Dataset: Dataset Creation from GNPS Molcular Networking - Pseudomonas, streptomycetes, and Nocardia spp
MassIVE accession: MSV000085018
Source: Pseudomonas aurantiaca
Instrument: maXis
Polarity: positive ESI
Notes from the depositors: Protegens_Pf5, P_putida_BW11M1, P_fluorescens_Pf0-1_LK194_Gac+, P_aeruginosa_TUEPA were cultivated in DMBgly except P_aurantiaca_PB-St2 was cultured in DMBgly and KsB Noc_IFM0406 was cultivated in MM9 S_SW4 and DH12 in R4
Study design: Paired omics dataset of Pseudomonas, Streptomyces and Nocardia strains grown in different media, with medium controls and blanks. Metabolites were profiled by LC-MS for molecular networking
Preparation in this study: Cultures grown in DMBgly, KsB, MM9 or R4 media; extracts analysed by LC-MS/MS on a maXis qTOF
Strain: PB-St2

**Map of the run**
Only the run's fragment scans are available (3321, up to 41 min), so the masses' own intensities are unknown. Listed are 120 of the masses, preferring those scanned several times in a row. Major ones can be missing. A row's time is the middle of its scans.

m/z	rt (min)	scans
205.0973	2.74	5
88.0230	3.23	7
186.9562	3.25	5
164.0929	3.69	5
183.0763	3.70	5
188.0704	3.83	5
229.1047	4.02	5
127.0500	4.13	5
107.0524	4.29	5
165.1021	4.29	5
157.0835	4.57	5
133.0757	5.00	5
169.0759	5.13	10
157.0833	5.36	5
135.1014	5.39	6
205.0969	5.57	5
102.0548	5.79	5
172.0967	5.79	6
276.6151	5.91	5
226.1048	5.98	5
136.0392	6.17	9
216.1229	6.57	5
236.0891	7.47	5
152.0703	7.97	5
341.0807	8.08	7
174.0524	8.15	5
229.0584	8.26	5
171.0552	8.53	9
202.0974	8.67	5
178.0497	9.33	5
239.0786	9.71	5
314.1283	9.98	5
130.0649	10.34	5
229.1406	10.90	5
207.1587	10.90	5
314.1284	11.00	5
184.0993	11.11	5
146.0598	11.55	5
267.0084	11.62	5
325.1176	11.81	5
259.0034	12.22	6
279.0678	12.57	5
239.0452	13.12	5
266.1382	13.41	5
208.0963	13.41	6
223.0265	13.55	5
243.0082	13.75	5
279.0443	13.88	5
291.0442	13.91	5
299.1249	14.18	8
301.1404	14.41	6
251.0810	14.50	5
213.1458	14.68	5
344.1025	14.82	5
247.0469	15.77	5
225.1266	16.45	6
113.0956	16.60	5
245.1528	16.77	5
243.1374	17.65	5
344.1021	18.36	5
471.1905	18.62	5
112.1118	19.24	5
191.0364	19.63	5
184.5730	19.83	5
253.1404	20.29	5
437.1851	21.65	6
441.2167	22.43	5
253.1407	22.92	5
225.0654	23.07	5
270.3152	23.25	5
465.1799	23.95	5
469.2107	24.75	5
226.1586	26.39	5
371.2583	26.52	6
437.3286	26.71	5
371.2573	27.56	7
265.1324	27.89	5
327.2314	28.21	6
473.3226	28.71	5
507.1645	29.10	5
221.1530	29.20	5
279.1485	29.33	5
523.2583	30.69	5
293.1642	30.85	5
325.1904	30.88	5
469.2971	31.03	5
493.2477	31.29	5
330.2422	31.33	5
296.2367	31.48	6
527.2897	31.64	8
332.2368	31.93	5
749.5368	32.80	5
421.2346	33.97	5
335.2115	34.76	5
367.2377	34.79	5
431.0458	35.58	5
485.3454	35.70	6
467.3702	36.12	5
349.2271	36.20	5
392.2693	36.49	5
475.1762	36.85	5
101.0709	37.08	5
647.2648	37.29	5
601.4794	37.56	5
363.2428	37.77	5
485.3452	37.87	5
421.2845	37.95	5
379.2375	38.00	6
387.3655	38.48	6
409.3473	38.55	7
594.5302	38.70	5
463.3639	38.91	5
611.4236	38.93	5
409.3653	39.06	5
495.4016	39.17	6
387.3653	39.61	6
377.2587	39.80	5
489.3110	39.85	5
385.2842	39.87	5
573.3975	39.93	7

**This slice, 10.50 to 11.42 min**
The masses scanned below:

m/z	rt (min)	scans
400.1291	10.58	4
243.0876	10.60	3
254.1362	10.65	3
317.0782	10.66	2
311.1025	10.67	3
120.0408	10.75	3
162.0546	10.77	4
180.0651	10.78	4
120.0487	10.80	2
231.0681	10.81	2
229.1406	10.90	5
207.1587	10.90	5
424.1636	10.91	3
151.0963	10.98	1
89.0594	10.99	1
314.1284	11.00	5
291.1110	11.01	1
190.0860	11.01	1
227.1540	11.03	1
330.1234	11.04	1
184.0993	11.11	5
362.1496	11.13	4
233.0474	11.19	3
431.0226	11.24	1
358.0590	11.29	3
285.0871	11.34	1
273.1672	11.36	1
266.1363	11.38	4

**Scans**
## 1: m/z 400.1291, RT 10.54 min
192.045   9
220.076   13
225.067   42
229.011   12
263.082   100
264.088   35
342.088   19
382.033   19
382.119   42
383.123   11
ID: Likely formula C23H17N3O4 ([M+H]+, ion C23H18N3O4+). Confidence 0.81.
Peaks:
220.076 C15H10NO+ loss of C8H8N2O3
225.067 C13H9N2O2+ loss of C10H9NO2
263.082 C16H11N2O2+ loss of C7H7NO2
342.088 C20H12N3O3+ loss of C3H6O
382.119 C23H16N3O3+ loss of H2O

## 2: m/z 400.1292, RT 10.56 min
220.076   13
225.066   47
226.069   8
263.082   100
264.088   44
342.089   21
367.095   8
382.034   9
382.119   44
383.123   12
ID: Likely formula C23H17N3O4 ([M+H]+, ion C23H18N3O4+). Confidence 0.81.
Peaks:
220.076 C15H10NO+ loss of C8H8N2O3
225.066 C13H9N2O2+ loss of C10H9NO2
263.082 C16H11N2O2+ loss of C7H7NO2
342.089 C20H12N3O3+ loss of C3H6O
382.119 C23H16N3O3+ loss of H2O

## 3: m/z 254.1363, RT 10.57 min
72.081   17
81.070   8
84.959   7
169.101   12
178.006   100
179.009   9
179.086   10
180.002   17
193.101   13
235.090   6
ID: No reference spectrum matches. Formula: undetermined. Low-mass fragments fit 81.070 C6H9+, 72.081 C4H10N+.

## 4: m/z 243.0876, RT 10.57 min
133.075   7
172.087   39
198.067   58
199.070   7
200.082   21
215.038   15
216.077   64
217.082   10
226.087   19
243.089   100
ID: [M+H]+ of C12H10N4O2, probably lumichrome, Cc1cc2nc3[nH]c(=O)[nH]c(=O)c3nc2cc1C. Confidence 0.77.
Candidates for C12H10N4O2 [M+H]+, with the chance of each:
0.77 lumichrome, Cc1cc2nc3[nH]c(=O)[nH]c(=O)c3nc2cc1C
0.04 8,9-dimethyl-1H-pyrimido[5,4-c]cinnoline-2,4-dione, Cc1cc2nnc3c(=O)[nH]c(=O)[nH]c3c2cc1C
0.03 6,9-dimethyl-1H-benzo[g]pteridine-2,4-dione, Cc1ccc(C)c2nc3c(=O)[nH]c(=O)[nH]c3nc12
0.16 other
Peaks:
172.087 C10H10N3+ loss of C2HNO2
198.067 C11H8N3O+ loss of CH3NO
200.082 C11H10N3O+ loss of HNCO
216.077 C11H10N3O2+ loss of HCN
226.087 C12H10N4O+•
243.089 C12H11N4O2+ precursor

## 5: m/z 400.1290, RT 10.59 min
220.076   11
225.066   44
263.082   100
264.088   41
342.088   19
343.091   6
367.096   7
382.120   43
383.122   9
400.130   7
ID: Likely formula C23H17N3O4 ([M+H]+, ion C23H18N3O4+). Confidence 0.81.
Peaks:
220.076 C15H10NO+ loss of C8H8N2O3
225.066 C13H9N2O2+ loss of C10H9NO2
263.082 C16H11N2O2+ loss of C7H7NO2
342.088 C20H12N3O3+ loss of C3H6O
382.120 C23H16N3O3+ loss of H2O
400.130 C23H18N3O4+ precursor

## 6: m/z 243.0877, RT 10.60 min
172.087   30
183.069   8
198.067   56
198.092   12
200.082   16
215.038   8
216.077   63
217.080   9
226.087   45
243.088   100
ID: [M+H]+ of C12H10N4O2, probably lumichrome, Cc1cc2nc3[nH]c(=O)[nH]c(=O)c3nc2cc1C. Confidence 0.75.
Candidates for C12H10N4O2 [M+H]+, with the chance of each:
0.75 lumichrome, Cc1cc2nc3[nH]c(=O)[nH]c(=O)c3nc2cc1C
0.04 8,9-dimethyl-1H-pyrimido[5,4-c]cinnoline-2,4-dione, Cc1cc2nnc3c(=O)[nH]c(=O)[nH]c3c2cc1C
0.03 6,9-dimethyl-1H-benzo[g]pteridine-2,4-dione, Cc1ccc(C)c2nc3c(=O)[nH]c(=O)[nH]c3nc12
0.18 other
Peaks:
172.087 C10H10N3+ loss of C2HNO2
198.067 C11H8N3O+ loss of CH3NO
200.082 C11H10N3O+ loss of HNCO
216.077 C11H10N3O2+ loss of HCN
243.088 C12H11N4O2+ precursor

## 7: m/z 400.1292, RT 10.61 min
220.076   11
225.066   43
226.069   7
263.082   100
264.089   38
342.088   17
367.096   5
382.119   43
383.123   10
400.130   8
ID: Likely formula C23H17N3O4 ([M+H]+, ion C23H18N3O4+). Confidence 0.81.
Peaks:
220.076 C15H10NO+ loss of C8H8N2O3
225.066 C13H9N2O2+ loss of C10H9NO2
263.082 C16H11N2O2+ loss of C7H7NO2
264.089 C16H12N2O2+•
342.088 C20H12N3O3+ loss of C3H6O
382.119 C23H16N3O3+ loss of H2O
400.130 C23H18N3O4+ precursor

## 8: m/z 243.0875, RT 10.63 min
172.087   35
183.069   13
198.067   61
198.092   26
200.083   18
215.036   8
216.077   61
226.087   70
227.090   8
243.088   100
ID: [M+H]+ of C12H10N4O2, probably lumichrome, Cc1cc2nc3[nH]c(=O)[nH]c(=O)c3nc2cc1C. Confidence 0.77.
Candidates for C12H10N4O2 [M+H]+, with the chance of each:
0.77 lumichrome, Cc1cc2nc3[nH]c(=O)[nH]c(=O)c3nc2cc1C
0.04 8,9-dimethyl-1H-benzo[g]pteridine-2,4-dione, Cc1ccc2nc3c(=O)[nH]c(=O)[nH]c3nc2c1C
0.03 Cc1cc2nc3[nH]c(=O)c(=O)[nH]c3nc2cc1C
0.03 6,9-dimethyl-1H-benzo[g]pteridine-2,4-dione, Cc1ccc(C)c2nc3c(=O)[nH]c(=O)[nH]c3nc12
0.13 other
Peaks:
172.087 C10H10N3+ loss of C2HNO2
198.067 C11H8N3O+ loss of CH3NO
200.083 C11H10N3O+ loss of HNCO
216.077 C11H10N3O2+ loss of HCN
226.087 C12H10N4O+•
243.088 C12H11N4O2+ precursor

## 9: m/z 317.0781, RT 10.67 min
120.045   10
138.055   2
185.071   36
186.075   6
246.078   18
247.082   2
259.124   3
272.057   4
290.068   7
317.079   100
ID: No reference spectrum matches. Formula: undetermined. Losses from the precursor: HCN to 290.068, CH3NO to 272.057.

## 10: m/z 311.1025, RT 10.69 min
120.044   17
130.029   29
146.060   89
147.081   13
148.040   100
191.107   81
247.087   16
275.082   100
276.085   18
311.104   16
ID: Likely formula C17H14N2O4 ([M+H]+, ion C17H15N2O4+). Confidence 0.98.
Peaks:
120.044 C7H6NO+ loss of C10H9NO3
146.060 C9H8NO+ loss of C8H7NO3
147.081 C10H11O+ loss of C7H4N2O3
148.040 C8H6NO2+ loss of C9H9NO2
247.087 C16H11N2O+ loss of CH2O2 + H2O
275.082 C17H11N2O2+ loss of 2 H2O
311.104 C17H15N2O4+ precursor

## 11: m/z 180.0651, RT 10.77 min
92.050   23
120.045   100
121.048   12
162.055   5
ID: [M+H]+ of C9H9NO3, probably N-Acetylanthranilic acid, CC(=O)Nc1ccccc1C(=O)O. Confidence 0.80. Likely class: Benzene and substituted derivatives.
Candidates for C9H9NO3 [M+H]+, with the chance of each:
0.80 N-Acetylanthranilic acid, CC(=O)Nc1ccccc1C(=O)O
0.20 other
Peaks:
92.050 C6H6N+ loss of C3H4O3
120.045 C7H6NO+ loss of C2H4O2
162.055 C9H8NO2+ loss of H2O

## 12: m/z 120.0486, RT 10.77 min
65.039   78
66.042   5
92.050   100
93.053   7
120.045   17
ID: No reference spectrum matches. Formula: undetermined.

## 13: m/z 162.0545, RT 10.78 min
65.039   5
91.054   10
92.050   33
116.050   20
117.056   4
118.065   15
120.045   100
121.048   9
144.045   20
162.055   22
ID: Elutes with scan 11, and the two masses fit one molecule, C9H9NO3, as [M+H]+ there and [M+H-H2O]+ here. The ion is then C9H8NO2+.
Candidates, with the chance of each:
0.09 Cc1nc2ccccc2c(=O)o1 as [M+H]+
0.06 N-Acetylanthranilic acid, CC(=O)Nc1ccccc1C(=O)O as [M+H-H2O]+
0.85 other
Peaks:
65.039 C5H5+ loss of C4H3NO2
91.054 C7H7+ loss of C2HNO2
92.050 C6H6N+ loss of C3H2O2
116.050 C8H6N+ loss of CH2O2
118.065 C8H8N+ loss of CO2
120.045 C7H6NO+ loss of C2H2O
144.045 C9H6NO+ loss of H2O
162.055 C9H8NO2+ precursor

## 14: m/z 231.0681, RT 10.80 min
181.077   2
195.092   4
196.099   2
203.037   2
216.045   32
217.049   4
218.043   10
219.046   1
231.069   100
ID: Likely formula C13H11ClN2 ([M+H]+, ion C13H12ClN2+). Confidence 0.97.
Candidates for C13H11ClN2 [M+H]+, with the chance of each:
0.10 CCc1nccc2c1[nH]c1ccc(Cl)cc12 (in silico)
0.08 3-chloro-1-ethyl-9H-pyrido[3,4-b]indole, CCc1nc(Cl)cc2c1[nH]c1ccccc12
0.82 other
Peaks:
181.077 C12H9N2+ loss of CH3Cl
195.092 C13H11N2+ loss of HCl
203.037 C11H8ClN2+ loss of C2H4
216.045 C12H9ClN2+•
231.069 C13H12ClN2+ precursor

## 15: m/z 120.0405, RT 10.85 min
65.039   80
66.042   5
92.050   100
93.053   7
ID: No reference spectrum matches. Formula: undetermined. Low-mass fragments fit 65.039 C5H5+.

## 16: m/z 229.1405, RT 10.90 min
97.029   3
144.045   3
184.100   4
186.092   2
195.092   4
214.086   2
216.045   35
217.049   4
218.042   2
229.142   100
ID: The ion is C10H22NaO4+. Another ion of the same compound would help confirm this.

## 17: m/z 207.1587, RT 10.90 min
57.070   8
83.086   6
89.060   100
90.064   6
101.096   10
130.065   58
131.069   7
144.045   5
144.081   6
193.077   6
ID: [M+H]+ of C10H22O4, probably Triethylene glycol monobutyl ether, CCCCOCCOCCOCCO. Confidence 0.72. Likely class: Organooxygen compounds.
Candidates for C10H22O4 [M+H]+, with the chance of each:
0.72 Triethylene glycol monobutyl ether, CCCCOCCOCCOCCO
0.28 other
Peaks:
57.070 C4H9+ (piece *CCCC)
83.086 C6H11+
89.060 C4H9O2+ (piece *CCOCCO)
101.096 C6H13O+ (piece *CCOCCCC)

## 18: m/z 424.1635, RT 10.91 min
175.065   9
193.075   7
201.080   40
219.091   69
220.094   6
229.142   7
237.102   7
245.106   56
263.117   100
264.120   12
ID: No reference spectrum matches. Formula: undetermined.

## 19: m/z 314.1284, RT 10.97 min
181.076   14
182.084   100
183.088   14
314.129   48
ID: Tentatively 3-(9H-pyrido[3,4-b]indol-1-ylmethyl)-1,3-dihydroindol-2-one, O=C1Nc2ccccc2C1Cc1nccc2c1[nH]c1ccccc12 (C20H15N3O, [M+H]+). Confidence 0.66.
Candidates for C20H15N3O [M+H]+, with the chance of each:
0.66 3-(9H-pyrido[3,4-b]indol-1-ylmethyl)-1,3-dihydroindol-2-one, O=C1Nc2ccccc2C1Cc1nccc2c1[nH]c1ccccc12
0.34 other
Peaks:
181.076 C12H9N2+ loss of C8H7NO
182.084 C12H10N2+•
314.129 C20H16N3O+ precursor

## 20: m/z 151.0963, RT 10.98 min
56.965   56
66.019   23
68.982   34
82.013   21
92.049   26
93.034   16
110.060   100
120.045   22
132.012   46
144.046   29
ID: Best ion formula, uncertain: C6H15O4+. Some main peaks are unassigned, so the spectrum may be mixed.

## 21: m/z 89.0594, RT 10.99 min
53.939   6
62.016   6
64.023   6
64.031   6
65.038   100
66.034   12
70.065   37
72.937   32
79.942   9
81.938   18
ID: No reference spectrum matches. Formula: undetermined.

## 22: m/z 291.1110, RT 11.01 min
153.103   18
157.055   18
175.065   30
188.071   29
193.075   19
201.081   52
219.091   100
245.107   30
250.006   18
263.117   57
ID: Reads as calcium adduct ion (CaC11H23O6+). Confidence 0.53.

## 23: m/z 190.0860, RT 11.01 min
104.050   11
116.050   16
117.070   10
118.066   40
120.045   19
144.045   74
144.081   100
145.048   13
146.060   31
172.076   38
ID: Likely formula C11H11NO2 ([M+H]+, ion C11H12NO2+). Confidence 0.84.
Candidates for C11H11NO2 [M+H]+, with the chance of each:
0.39 2-hydroxy-1-(1H-indol-3-yl)propan-1-one, CC(O)C(=O)c1c[nH]c2ccccc12
0.61 other
Peaks:
104.050 C7H6N+ loss of C4H6O2
116.050 C8H6N+ loss of C3H6O2
117.070 C9H9+ loss of C2H3NO2
118.066 C8H8N+ loss of C3H4O2
120.045 C7H6NO+ loss of C4H6O
144.045 C9H6NO+ loss of C2H6O
144.081 C10H10N+ loss of CH2O2
146.060 C9H8NO+ loss of C2H4O
172.076 C11H10NO+ loss of H2O

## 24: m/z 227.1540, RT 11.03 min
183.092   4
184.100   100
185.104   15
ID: Tentatively N-Isopropyl-N-phenyl-p-phenylenediamine, CC(C)Nc1ccc(Nc2ccccc2)cc1 (C15H18N2, [M+H]+). Confidence 0.59.
Candidates for C15H18N2 [M+H]+, with the chance of each:
0.59 N-Isopropyl-N-phenyl-p-phenylenediamine, CC(C)Nc1ccc(Nc2ccccc2)cc1
0.41 other
Peaks:
184.100 C12H12N2+•

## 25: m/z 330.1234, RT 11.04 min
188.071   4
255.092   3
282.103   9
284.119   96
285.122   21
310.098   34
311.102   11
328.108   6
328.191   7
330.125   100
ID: Likely formula C20H15N3O2 ([M+H]+, ion C20H16N3O2+). Confidence 0.83.
Candidates for C20H15N3O2 [M+H]+, with the chance of each:
0.16 O=C(O)C1Cc2c([nH]c3ccccc23)C(c2c[nH]c3ccccc23)=N1 (in silico)
0.06 O=C1NC(O)C2=C1N1c3ccccc3CC1c1[nH]c3ccccc3c12
0.78 other
Peaks:
282.103 C19H12N3+ loss of CH4O2
284.119 C19H14N3+ loss of CH2O2
330.125 C20H16N3O2+ precursor

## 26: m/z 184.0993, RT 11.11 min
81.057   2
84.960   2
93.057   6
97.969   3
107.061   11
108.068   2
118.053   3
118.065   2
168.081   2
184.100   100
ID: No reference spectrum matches. Formula: undetermined. Low-mass fragments fit 118.065 C8H8N+, 107.061 C6H7N2+.

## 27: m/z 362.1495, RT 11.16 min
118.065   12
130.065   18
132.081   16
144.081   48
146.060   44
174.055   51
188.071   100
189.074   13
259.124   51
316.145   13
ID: Likely formula C21H19N3O3 ([M+H]+, ion C21H20N3O3+). Confidence 1.00.
Candidates for C21H19N3O3 [M+H]+, with the chance of each:
0.17 Indole-3-acetyl-L-tryptophan, O=C(Cc1c[nH]c2ccccc12)NC(Cc1c[nH]c2ccccc12)C(=O)O
0.06 O=C(CNC(Cc1c[nH]c2ccccc12)C(=O)O)c1c[nH]c2ccccc12 (in silico)
0.77 other
Peaks:
118.065 C8H8N+
130.065 C9H8N+
132.081 C9H10N+
144.081 C10H10N+
146.060 C9H8NO+
174.055 C10H8NO2+ loss of C11H12N2O
188.071 C11H10NO2+ loss of C10H10N2O
259.124 C18H15N2+ loss of C3H5NO3
316.145 C20H18N3O+ loss of CH2O2

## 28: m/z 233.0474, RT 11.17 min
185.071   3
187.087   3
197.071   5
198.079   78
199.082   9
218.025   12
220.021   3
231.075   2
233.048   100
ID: Likely formula C12H9ClN2O ([M+H]+, ion C12H10ClN2O+). Confidence 0.97.
Peaks:
185.071 C11H9N2O+ loss of CHCl
197.071 C12H9N2O+ loss of HCl
198.079 C12H10N2O+•
218.025 C11H7ClN2O+•
233.048 C12H10ClN2O+ precursor

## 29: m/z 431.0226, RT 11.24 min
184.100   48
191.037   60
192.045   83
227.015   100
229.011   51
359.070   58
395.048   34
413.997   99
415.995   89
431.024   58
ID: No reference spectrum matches. Formula: undetermined. Losses from the precursor: NH3 to 413.997, HCl to 395.048.

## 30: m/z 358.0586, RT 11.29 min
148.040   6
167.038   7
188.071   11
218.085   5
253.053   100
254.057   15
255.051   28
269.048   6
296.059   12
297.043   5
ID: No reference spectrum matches. Tentative formulas, best first: C14H16NO8S+ 0.54. If right, neutral C14H15NO8S, [M+H]+. Assuming C14H16NO8S+: assigned ions: 297.043 C13H13O6S+, 296.059 C13H14NO5S+, 269.048 C12H13O5S+, 255.051 C11H11O7+, 253.053 C12H13O4S+, 188.071 C11H10NO2+, 167.038 C5H11O4S+, 148.040 C8H6NO2+.

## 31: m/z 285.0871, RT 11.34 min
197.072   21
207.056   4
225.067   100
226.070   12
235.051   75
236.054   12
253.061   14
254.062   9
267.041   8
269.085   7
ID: Best ion formula, uncertain: C15H13N2O4+. Confidence 0.60.
Candidates for C15H12N2O4 [M+H]+, with the chance of each:
0.17 5,10-Dihydrophencomycin, COC(=O)c1cccc2c1Nc1cccc(C(=O)O)c1N2
0.83 other
Peaks:
197.072 C12H9N2O+ loss of C3H4O3
207.056 C13H7N2O+ loss of C2H6O3
225.067 C13H9N2O2+ loss of C2H4O2
253.061 C14H9N2O3+ loss of CH4O

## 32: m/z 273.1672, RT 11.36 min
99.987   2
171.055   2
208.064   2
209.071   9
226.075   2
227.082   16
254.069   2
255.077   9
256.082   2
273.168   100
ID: Best ion formula, uncertain: C12H26NaO5+. Another ion of the same compound would help confirm this.

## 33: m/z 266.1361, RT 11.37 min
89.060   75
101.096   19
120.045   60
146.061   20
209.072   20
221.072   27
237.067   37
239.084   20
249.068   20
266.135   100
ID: Likely formula C12H21NO4 ([M+Na]+, ion C12H21NNaO4+). Another ion of the same compound would help confirm this. Confidence 0.74.
Peaks:
89.060 C4H9O2+ loss of C8H12NNaO2
101.096 C6H13O+ loss of C6H8NNaO3
120.045 C7H6NO+
146.061 C9H8NO+
266.135 C12H21NNaO4+ precursor

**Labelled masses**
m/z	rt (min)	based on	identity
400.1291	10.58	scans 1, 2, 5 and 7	probably C23H17N3O4 [M+H]+
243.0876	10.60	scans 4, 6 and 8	likely lumichrome, C12H10N4O2 [M+H]+
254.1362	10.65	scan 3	unlabelled
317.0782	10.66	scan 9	unlabelled
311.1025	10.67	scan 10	probably C17H14N2O4 [M+H]+
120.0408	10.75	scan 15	unlabelled
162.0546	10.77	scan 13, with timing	probably [M+H-H2O]+ of the molecule that gives 180.0651 (likely N-Acetylanthranilic acid)
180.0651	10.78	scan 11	likely N-Acetylanthranilic acid, C9H9NO3 [M+H]+
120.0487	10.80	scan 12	unlabelled
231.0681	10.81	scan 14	probably C13H11ClN2 [M+H]+
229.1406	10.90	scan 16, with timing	probably [M+Na]+ of the molecule that gives 207.1587 (likely Triethylene glycol monobutyl ether), usually a lab contaminant
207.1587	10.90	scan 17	likely Triethylene glycol monobutyl ether, C10H22O4 [M+H]+, usually a lab contaminant
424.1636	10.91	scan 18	unlabelled
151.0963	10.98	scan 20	tentatively C6H15O4+ (the spectrum may be mixed)
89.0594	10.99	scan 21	unlabelled
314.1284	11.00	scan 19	tentatively 3-(9H-pyrido[3,4-b]indol-1-ylmethyl)-1,3-dihydroindol-2-one, C20H15N3O [M+H]+
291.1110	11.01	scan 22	probably a calcium adduct ion
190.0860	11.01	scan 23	probably C11H11NO2 [M+H]+
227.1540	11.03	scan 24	tentatively N-Isopropyl-N-phenyl-p-phenylenediamine, C15H18N2 [M+H]+, usually a lab contaminant
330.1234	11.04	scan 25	probably C20H15N3O2 [M+H]+
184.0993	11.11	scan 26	unlabelled
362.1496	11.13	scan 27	probably C21H19N3O3 [M+H]+
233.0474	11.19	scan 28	probably C12H9ClN2O [M+H]+
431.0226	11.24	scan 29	unlabelled
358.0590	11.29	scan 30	unlabelled
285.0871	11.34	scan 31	tentatively C15H13N2O4+
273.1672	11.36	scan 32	tentatively C12H26NaO5+
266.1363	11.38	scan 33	probably C12H21NO4 [M+Na]+

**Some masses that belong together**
- At 10.78 min, 2 masses probably come from one molecule, likely N-Acetylanthranilic acid (C9H9NO3): 180.0651 [M+H]+ and 162.0546 [M+H-H2O]+.
- At 10.90 min, 2 masses probably come from one molecule, likely Triethylene glycol monobutyl ether (C10H22O4), usually a lab contaminant: 207.1587 [M+H]+ and 229.1406 [M+Na]+.